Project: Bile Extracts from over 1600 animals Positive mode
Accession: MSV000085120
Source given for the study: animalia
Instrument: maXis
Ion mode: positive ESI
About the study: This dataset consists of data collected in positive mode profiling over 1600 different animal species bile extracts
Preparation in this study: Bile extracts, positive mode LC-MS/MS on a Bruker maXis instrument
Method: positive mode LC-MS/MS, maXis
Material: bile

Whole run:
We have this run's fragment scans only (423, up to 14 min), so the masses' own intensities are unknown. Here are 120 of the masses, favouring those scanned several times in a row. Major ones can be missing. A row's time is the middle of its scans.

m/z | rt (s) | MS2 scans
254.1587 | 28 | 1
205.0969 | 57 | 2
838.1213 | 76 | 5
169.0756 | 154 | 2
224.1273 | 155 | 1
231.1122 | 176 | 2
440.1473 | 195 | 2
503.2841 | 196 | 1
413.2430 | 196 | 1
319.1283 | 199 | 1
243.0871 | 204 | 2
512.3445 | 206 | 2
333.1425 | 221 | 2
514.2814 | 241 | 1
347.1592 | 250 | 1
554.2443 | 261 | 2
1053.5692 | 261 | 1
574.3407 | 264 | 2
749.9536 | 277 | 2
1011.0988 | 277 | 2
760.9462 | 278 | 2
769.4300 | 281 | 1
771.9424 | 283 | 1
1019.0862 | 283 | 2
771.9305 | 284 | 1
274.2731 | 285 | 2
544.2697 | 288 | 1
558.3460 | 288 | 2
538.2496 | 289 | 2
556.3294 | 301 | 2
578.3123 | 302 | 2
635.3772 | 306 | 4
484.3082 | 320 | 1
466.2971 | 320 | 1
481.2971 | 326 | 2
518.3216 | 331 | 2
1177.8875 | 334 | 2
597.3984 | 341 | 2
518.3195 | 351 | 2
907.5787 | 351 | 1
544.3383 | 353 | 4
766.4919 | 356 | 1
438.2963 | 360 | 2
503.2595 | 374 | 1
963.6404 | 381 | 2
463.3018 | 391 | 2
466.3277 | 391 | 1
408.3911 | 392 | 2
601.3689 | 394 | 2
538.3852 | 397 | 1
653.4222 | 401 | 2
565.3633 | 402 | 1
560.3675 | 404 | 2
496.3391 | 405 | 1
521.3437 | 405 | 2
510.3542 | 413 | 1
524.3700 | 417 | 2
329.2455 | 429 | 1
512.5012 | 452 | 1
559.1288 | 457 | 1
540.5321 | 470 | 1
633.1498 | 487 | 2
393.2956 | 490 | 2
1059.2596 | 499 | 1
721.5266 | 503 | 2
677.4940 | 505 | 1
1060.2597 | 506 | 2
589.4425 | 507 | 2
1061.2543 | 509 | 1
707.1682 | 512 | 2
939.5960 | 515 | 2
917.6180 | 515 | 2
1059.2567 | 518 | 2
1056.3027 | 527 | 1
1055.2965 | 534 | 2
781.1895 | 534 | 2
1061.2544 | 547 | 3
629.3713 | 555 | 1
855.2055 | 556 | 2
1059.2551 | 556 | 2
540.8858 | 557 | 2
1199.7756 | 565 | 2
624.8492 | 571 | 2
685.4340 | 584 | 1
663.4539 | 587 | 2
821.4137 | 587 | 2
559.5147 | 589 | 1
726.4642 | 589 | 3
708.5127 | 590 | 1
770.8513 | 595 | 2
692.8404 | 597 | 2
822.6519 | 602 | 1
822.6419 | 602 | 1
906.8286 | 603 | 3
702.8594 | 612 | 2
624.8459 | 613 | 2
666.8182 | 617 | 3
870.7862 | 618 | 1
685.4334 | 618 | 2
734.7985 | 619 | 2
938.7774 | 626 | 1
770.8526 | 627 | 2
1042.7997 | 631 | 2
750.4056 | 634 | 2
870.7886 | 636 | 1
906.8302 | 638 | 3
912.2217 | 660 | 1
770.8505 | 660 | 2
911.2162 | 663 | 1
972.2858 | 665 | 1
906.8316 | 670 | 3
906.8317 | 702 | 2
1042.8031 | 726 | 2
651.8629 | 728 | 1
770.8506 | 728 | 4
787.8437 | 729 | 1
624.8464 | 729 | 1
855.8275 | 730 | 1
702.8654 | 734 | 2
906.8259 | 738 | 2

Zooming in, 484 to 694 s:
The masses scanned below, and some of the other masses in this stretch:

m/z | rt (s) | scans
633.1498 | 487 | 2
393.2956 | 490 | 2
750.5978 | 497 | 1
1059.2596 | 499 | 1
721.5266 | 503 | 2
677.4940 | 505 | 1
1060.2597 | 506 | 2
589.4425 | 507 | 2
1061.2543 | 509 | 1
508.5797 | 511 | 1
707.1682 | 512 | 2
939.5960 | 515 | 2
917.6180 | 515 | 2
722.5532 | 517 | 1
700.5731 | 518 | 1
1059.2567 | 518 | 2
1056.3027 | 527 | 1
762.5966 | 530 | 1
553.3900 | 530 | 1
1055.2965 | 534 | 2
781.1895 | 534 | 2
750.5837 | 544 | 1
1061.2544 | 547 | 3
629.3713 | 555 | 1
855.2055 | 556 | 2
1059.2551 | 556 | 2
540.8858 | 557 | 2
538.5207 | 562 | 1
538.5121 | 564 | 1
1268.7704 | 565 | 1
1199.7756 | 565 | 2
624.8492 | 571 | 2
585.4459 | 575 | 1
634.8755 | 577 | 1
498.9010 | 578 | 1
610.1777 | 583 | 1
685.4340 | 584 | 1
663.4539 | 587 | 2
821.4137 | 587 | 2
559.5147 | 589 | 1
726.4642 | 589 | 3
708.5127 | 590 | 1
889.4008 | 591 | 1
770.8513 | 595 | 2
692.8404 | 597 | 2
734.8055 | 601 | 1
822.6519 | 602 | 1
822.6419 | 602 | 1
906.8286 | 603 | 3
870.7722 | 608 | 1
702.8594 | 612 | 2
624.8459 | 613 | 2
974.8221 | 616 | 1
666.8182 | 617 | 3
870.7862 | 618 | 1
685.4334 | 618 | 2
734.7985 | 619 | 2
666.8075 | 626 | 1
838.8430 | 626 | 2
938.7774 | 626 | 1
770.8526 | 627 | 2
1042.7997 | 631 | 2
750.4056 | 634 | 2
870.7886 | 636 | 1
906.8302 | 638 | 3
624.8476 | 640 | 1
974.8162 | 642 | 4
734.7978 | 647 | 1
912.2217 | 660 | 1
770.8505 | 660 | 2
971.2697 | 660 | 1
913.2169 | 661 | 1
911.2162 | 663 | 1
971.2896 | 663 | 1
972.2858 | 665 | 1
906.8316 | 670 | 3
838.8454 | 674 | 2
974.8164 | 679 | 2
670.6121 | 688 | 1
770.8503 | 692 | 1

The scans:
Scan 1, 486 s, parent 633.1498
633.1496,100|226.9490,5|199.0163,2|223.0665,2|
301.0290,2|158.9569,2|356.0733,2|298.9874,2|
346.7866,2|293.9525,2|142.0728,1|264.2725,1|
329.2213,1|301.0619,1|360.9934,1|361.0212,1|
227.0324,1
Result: Reads as siloxane background ion. This scan alone may not settle the call.

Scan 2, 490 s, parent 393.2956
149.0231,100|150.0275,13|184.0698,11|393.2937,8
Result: Ion C22H42NaO4+, likely [M+Na]+ of C22H42O4; structure open.

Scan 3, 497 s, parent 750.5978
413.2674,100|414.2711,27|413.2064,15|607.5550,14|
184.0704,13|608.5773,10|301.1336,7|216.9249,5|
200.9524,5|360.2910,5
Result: [M+NH4]+ of C41H81O8P; a weak lead is CCCCCCCCCCCCCCCCCC(=O)OCC(COP(=O)(O)OCC)OC(=O)CCCCCCCCCCCCCCCCC or something close to it.
Annotated peaks: 413.2674 C19H42O7P+; 360.2910 C23H38NO2+
Ranked candidates for C41H81O8P [M+NH4]+: CCCCCCCCCCCCCCCCCC(=O)OCC(COP(=O)(O)OCC)OC(=O)CCCCCCCCCCCCCCCCC: 24%; not listed: 76%

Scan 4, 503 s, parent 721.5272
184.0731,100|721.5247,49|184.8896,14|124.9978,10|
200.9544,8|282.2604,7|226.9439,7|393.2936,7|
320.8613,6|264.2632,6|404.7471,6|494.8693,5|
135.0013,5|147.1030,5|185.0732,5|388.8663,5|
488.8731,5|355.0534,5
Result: Ion C41H74N2O6P+, likely [M+H]+ of C41H73N2O6P; structure open.
Annotated peaks: 721.5247 C41H74N2O6P+ (precursor); 184.0731 C5H15NO4P+; 124.9978 C4HN2O3+

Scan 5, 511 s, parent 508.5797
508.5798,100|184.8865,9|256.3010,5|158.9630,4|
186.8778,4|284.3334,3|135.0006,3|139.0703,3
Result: Best ion formula, uncertain: C35H74N+.

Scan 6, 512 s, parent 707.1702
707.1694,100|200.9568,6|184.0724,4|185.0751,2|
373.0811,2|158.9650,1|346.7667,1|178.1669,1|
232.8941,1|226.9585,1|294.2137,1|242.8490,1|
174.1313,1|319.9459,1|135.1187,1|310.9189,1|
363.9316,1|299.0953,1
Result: Reads as siloxane background ion. This scan alone may not settle the call.

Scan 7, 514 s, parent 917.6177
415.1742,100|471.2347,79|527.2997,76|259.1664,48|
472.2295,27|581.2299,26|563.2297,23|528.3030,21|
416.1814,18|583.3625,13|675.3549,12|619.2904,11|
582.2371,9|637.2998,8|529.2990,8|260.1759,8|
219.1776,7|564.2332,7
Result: [M+H]+ of C56H84O10, probably CC(C)(C)c1cc(CCC(=O)OCC(CO)(COC(=O)CCc2cc(C(C)(C)C)c(O)c(C(C)(C)C)c2)COC(=O)CCc2cc(C(C)(C)C)c(O)c(C(C)(C)C)c2)cc(C(C)(C)C)c1O.
Annotated peaks: 675.3549 C40H51O9+; 637.2998 C36H45O10+; 619.2904 C36H43O9+; 583.3625 C35H51O7+; 563.2297 C32H35O9+; 529.2990 C27H45O10+; 527.2997 C31H43O7+; 472.2295 C23H36O10+•; 471.2347 C27H35O7+; 416.1814 C23H28O7+•; 415.1742 C23H27O7+
Ranked candidates for C56H84O10 [M+H]+: CC(C)(C)c1cc(CCC(=O)OCC(CO)(COC(=O)CCc2cc(C(C)(C)C)c(O)c(C(C)(C)C)c2)COC(=O)CCc2cc(C(C)(C)C)c(O)c(C(C)(C)C)c2)cc(C(C)(C)C)c1O: 71%; not listed: 29%

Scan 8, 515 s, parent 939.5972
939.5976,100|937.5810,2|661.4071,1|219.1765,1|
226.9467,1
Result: Elutes with scan 7, and the two masses fit one molecule, C56H84O10, as [M+H]+ there and [M+Na]+ here. Going by this scan only: Best ion formula, uncertain: C51H88O13P+. This scan alone may not settle the call.

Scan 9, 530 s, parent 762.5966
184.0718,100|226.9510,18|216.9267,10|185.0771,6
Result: Level 3: PC 34:0 | C42H84NO8P | [M+H]+. Sum composition; the individual chains are not resolved.
Annotated peaks: 184.0718 C5H15NO4P+

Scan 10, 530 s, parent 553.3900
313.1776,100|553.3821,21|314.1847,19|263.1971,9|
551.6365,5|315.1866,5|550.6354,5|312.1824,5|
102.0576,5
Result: The ion is C30H58NaO5S+. Another ion of the same compound would help confirm this. Some main peaks are unassigned, so the spectrum may be mixed.

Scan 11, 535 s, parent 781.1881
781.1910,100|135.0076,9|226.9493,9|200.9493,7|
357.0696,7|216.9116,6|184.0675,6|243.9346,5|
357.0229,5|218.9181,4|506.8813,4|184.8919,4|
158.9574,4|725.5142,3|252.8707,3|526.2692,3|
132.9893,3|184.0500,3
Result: Reads as siloxane background ion. This scan alone may not settle the call.

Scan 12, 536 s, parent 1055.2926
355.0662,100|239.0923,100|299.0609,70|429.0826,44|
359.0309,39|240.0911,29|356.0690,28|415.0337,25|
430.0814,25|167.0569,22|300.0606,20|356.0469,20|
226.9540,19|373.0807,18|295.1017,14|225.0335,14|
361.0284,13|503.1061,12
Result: Reads as siloxane background ion.

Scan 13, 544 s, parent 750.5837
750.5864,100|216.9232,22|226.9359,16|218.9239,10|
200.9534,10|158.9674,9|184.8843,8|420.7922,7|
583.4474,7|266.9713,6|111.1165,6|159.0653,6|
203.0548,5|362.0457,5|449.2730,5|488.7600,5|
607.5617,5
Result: Best ion formula, uncertain: C44H80NO8+. This scan alone may not settle the call.

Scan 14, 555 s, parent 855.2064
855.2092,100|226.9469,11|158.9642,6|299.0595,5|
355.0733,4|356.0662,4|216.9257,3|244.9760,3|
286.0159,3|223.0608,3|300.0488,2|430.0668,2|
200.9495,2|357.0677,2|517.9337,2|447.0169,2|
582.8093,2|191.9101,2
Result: Best ion formula, uncertain: C42H40NaO18+. This scan alone may not settle the call.

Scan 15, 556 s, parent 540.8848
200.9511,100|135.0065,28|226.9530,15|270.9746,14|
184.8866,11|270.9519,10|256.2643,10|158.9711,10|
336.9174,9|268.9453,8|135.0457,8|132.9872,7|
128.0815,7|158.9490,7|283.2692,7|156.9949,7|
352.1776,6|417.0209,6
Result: Reads as inorganic or metal-containing ion. This scan alone may not settle the call.

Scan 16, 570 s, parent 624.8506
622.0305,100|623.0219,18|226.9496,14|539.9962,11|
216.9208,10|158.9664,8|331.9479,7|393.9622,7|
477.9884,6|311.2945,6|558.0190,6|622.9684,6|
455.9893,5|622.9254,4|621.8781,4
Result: Reads as inorganic or metal-containing ion. This scan alone may not settle the call.

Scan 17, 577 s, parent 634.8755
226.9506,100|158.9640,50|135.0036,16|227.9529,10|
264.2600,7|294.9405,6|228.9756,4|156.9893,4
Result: Reads as salt cluster ion.

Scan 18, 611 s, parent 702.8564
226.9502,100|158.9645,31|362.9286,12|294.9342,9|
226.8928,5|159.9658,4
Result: Reads as salt cluster ion (C7H14O21P2Na9+). This scan alone may not settle the call.

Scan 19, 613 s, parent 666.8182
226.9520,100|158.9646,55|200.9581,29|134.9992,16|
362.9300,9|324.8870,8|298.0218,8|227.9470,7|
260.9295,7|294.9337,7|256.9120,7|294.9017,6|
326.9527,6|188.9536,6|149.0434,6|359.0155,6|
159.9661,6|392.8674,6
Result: Reads as inorganic or metal-containing ion. This scan alone may not settle the call.

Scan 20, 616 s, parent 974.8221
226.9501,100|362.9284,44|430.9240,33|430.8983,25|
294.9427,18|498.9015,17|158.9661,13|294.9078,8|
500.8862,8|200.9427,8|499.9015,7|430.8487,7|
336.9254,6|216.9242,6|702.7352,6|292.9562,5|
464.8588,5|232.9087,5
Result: Best ion formula, uncertain: C63H108NO6+. This scan alone may not settle the call. Some main peaks are unassigned, so the spectrum may be mixed.

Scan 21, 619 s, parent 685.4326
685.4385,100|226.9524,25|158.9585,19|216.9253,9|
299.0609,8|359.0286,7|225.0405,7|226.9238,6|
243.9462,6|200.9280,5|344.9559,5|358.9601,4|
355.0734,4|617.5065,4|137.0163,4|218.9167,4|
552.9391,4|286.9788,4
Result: Reads as siloxane background ion. This scan alone may not settle the call.

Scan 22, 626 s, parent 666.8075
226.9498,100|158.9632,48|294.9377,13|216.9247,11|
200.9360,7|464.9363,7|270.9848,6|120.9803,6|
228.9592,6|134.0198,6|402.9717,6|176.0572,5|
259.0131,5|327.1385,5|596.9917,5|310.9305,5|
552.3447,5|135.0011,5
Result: Reads as inorganic or metal-containing ion. This scan alone may not settle the call.

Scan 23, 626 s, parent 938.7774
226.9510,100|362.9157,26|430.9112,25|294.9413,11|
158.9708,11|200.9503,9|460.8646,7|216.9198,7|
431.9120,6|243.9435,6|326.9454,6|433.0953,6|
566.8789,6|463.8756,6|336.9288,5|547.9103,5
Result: Best ion formula, uncertain: C57H105NNaO7+. Another ion of the same compound would help confirm this. Some main peaks are unassigned, so the spectrum may be mixed.

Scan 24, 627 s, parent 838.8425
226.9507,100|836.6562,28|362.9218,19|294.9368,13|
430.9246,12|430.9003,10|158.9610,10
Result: Reads as salt cluster ion.

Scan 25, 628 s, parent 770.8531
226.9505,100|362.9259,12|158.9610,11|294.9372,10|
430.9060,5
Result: Reads as salt cluster ion.

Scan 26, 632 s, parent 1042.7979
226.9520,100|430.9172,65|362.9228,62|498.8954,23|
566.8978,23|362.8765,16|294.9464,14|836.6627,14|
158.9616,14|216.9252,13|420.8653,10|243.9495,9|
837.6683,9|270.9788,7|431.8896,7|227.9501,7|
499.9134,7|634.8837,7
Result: Reads as salt cluster ion.

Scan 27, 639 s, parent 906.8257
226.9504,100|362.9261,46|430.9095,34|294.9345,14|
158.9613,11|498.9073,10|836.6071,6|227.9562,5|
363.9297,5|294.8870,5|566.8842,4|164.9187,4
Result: Reads as salt cluster ion.

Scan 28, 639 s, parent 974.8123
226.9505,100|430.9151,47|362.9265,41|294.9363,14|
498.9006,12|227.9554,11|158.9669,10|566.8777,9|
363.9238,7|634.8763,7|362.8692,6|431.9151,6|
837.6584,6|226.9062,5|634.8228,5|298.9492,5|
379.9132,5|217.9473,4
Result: Reads as salt cluster ion.

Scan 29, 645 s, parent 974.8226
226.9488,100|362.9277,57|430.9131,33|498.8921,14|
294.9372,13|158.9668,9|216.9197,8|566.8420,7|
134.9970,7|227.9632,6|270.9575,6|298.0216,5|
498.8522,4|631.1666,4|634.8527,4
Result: Reads as salt cluster ion (C14H14O28Na15+).

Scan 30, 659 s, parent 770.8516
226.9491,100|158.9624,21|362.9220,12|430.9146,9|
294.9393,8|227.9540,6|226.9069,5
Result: Reads as salt cluster ion. This scan alone may not settle the call.

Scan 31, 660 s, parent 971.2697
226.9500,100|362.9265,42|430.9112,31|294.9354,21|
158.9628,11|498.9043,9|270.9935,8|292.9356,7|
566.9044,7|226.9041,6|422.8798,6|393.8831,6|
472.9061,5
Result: Reads as siloxane background ion. This scan alone may not settle the call.

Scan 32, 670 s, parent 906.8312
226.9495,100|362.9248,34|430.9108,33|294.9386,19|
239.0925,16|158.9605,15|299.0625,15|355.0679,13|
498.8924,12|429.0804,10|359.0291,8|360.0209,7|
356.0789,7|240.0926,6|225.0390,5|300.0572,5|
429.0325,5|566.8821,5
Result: Reads as salt cluster ion. This scan alone may not settle the call.

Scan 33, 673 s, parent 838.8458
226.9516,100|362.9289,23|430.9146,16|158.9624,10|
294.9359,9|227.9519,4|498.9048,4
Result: Reads as salt cluster ion (C12H8O20F6Na11+).

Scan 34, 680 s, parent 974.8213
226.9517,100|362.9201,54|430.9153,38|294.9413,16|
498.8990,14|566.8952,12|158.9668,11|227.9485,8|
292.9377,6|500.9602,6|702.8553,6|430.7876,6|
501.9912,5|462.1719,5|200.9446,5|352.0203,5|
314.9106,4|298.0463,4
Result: Reads as salt cluster ion (C14H14O28Na15+).

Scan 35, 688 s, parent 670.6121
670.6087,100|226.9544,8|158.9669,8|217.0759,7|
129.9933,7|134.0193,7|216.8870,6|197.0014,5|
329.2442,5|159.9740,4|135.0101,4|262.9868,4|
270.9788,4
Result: Reads as inorganic or metal-containing ion. This scan alone may not settle the call.

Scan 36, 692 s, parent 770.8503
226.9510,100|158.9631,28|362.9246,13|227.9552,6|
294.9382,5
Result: Reads as salt cluster ion.

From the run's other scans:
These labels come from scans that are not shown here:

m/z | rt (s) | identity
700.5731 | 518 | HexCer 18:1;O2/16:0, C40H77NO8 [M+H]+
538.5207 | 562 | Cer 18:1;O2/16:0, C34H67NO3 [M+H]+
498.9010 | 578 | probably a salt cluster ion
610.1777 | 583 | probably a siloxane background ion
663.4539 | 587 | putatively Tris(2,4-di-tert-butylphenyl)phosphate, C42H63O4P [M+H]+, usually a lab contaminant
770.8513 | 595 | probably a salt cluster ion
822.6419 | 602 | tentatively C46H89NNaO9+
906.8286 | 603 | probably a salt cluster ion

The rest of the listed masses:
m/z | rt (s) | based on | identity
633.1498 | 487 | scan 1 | probably a siloxane background ion
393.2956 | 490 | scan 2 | probably C22H42O4 [M+Na]+
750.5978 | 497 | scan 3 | tentatively CCCCCCCCCCCCCCCCCC(=O)OCC(COP(=O)(O)OCC)OC(=O)CCCCCCCCCCCCCCCCC or an isomer, C41H81O8P [M+NH4]+
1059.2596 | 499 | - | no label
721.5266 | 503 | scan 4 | probably C41H73N2O6P [M+H]+
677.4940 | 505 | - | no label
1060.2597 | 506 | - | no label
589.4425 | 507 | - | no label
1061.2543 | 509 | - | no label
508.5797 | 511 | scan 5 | tentatively C35H74N+
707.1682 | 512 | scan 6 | probably a siloxane background ion
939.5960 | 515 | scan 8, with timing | tentatively C51H88O13P+, though it may just be [M+Na]+ of the molecule that gives 917.6180 (C56H84O10), usually a lab contaminant
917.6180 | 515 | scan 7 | likely CC(C)(C)c1cc(CCC(=O)OCC(CO)(COC(=O)CCc2cc(C(C)(C)C)c(O)c(C(C)(C)C)c2)COC(=O)CCc2cc(C(C)(C)C)c(O)c(C(C)(C)C)c2)cc(C(C)(C)C)c1O, C56H84O10 [M+H]+, usually a lab contaminant
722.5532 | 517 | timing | probably [M+Na]+ of the molecule that gives 700.5731 (HexCer 18:1;O2/16:0)
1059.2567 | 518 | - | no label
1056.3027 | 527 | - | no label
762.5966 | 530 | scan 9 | PC 34:0, C42H84NO8P [M+H]+
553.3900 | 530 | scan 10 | probably C30H58NaO5S+ (the spectrum may be mixed)
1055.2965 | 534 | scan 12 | probably a siloxane background ion
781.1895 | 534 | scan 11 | probably a siloxane background ion
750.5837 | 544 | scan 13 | tentatively C44H80NO8+
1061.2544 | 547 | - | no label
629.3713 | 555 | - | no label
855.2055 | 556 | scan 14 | tentatively C42H40NaO18+
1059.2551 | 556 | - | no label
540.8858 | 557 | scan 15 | probably an inorganic or metal-containing ion
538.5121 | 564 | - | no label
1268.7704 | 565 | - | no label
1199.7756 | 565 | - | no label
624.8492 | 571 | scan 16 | probably an inorganic or metal-containing ion
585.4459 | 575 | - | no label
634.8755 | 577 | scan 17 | probably a salt cluster ion
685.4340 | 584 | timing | probably [M+Na]+ of the molecule that gives 663.4539 (putatively Tris(2,4-di-tert-butylphenyl)phosphate), usually a lab contaminant
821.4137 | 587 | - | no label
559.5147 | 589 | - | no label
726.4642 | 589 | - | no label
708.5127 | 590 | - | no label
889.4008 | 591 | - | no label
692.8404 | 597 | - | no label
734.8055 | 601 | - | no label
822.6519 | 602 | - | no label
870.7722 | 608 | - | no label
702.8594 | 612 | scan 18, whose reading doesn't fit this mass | no label
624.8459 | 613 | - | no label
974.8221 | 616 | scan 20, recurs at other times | tentatively C63H108NO6+ (the spectrum may be mixed) (perhaps background, or a peak's tail)
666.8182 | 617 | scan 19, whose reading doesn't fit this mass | no label
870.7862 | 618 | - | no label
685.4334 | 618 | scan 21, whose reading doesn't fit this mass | no label
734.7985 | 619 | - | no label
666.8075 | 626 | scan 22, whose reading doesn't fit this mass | no label
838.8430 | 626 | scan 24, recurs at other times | probably a salt cluster ion (perhaps background, or a peak's tail)
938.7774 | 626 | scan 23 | tentatively C57H105NNaO7+ (the spectrum may be mixed)
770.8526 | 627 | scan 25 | probably a salt cluster ion
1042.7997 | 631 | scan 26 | probably a salt cluster ion
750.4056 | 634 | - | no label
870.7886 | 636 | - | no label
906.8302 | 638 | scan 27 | probably a salt cluster ion
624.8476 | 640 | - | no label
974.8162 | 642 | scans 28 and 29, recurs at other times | probably a salt cluster ion (perhaps background, or a peak's tail)
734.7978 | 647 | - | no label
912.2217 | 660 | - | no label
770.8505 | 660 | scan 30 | probably a salt cluster ion
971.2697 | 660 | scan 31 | probably a siloxane background ion
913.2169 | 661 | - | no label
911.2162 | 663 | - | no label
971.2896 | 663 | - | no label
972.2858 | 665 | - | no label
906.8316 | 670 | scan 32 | probably a salt cluster ion
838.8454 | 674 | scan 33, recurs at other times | probably a salt cluster ion (perhaps background, or a peak's tail)
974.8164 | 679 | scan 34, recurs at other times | probably a salt cluster ion (perhaps background, or a peak's tail)
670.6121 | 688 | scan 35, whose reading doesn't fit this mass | no label
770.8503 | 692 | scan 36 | probably a salt cluster ion

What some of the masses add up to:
- At 518 s, 2 masses probably come from one molecule, HexCer 18:1;O2/16:0 (C40H77NO8): 700.5731 [M+H]+ and 722.5532 [M+Na]+.
- At 587 s, 2 masses probably come from one molecule, putatively Tris(2,4-di-tert-butylphenyl)phosphate (C42H63O4P), usually a lab contaminant: 663.4539 [M+H]+ and 685.4340 [M+Na]+.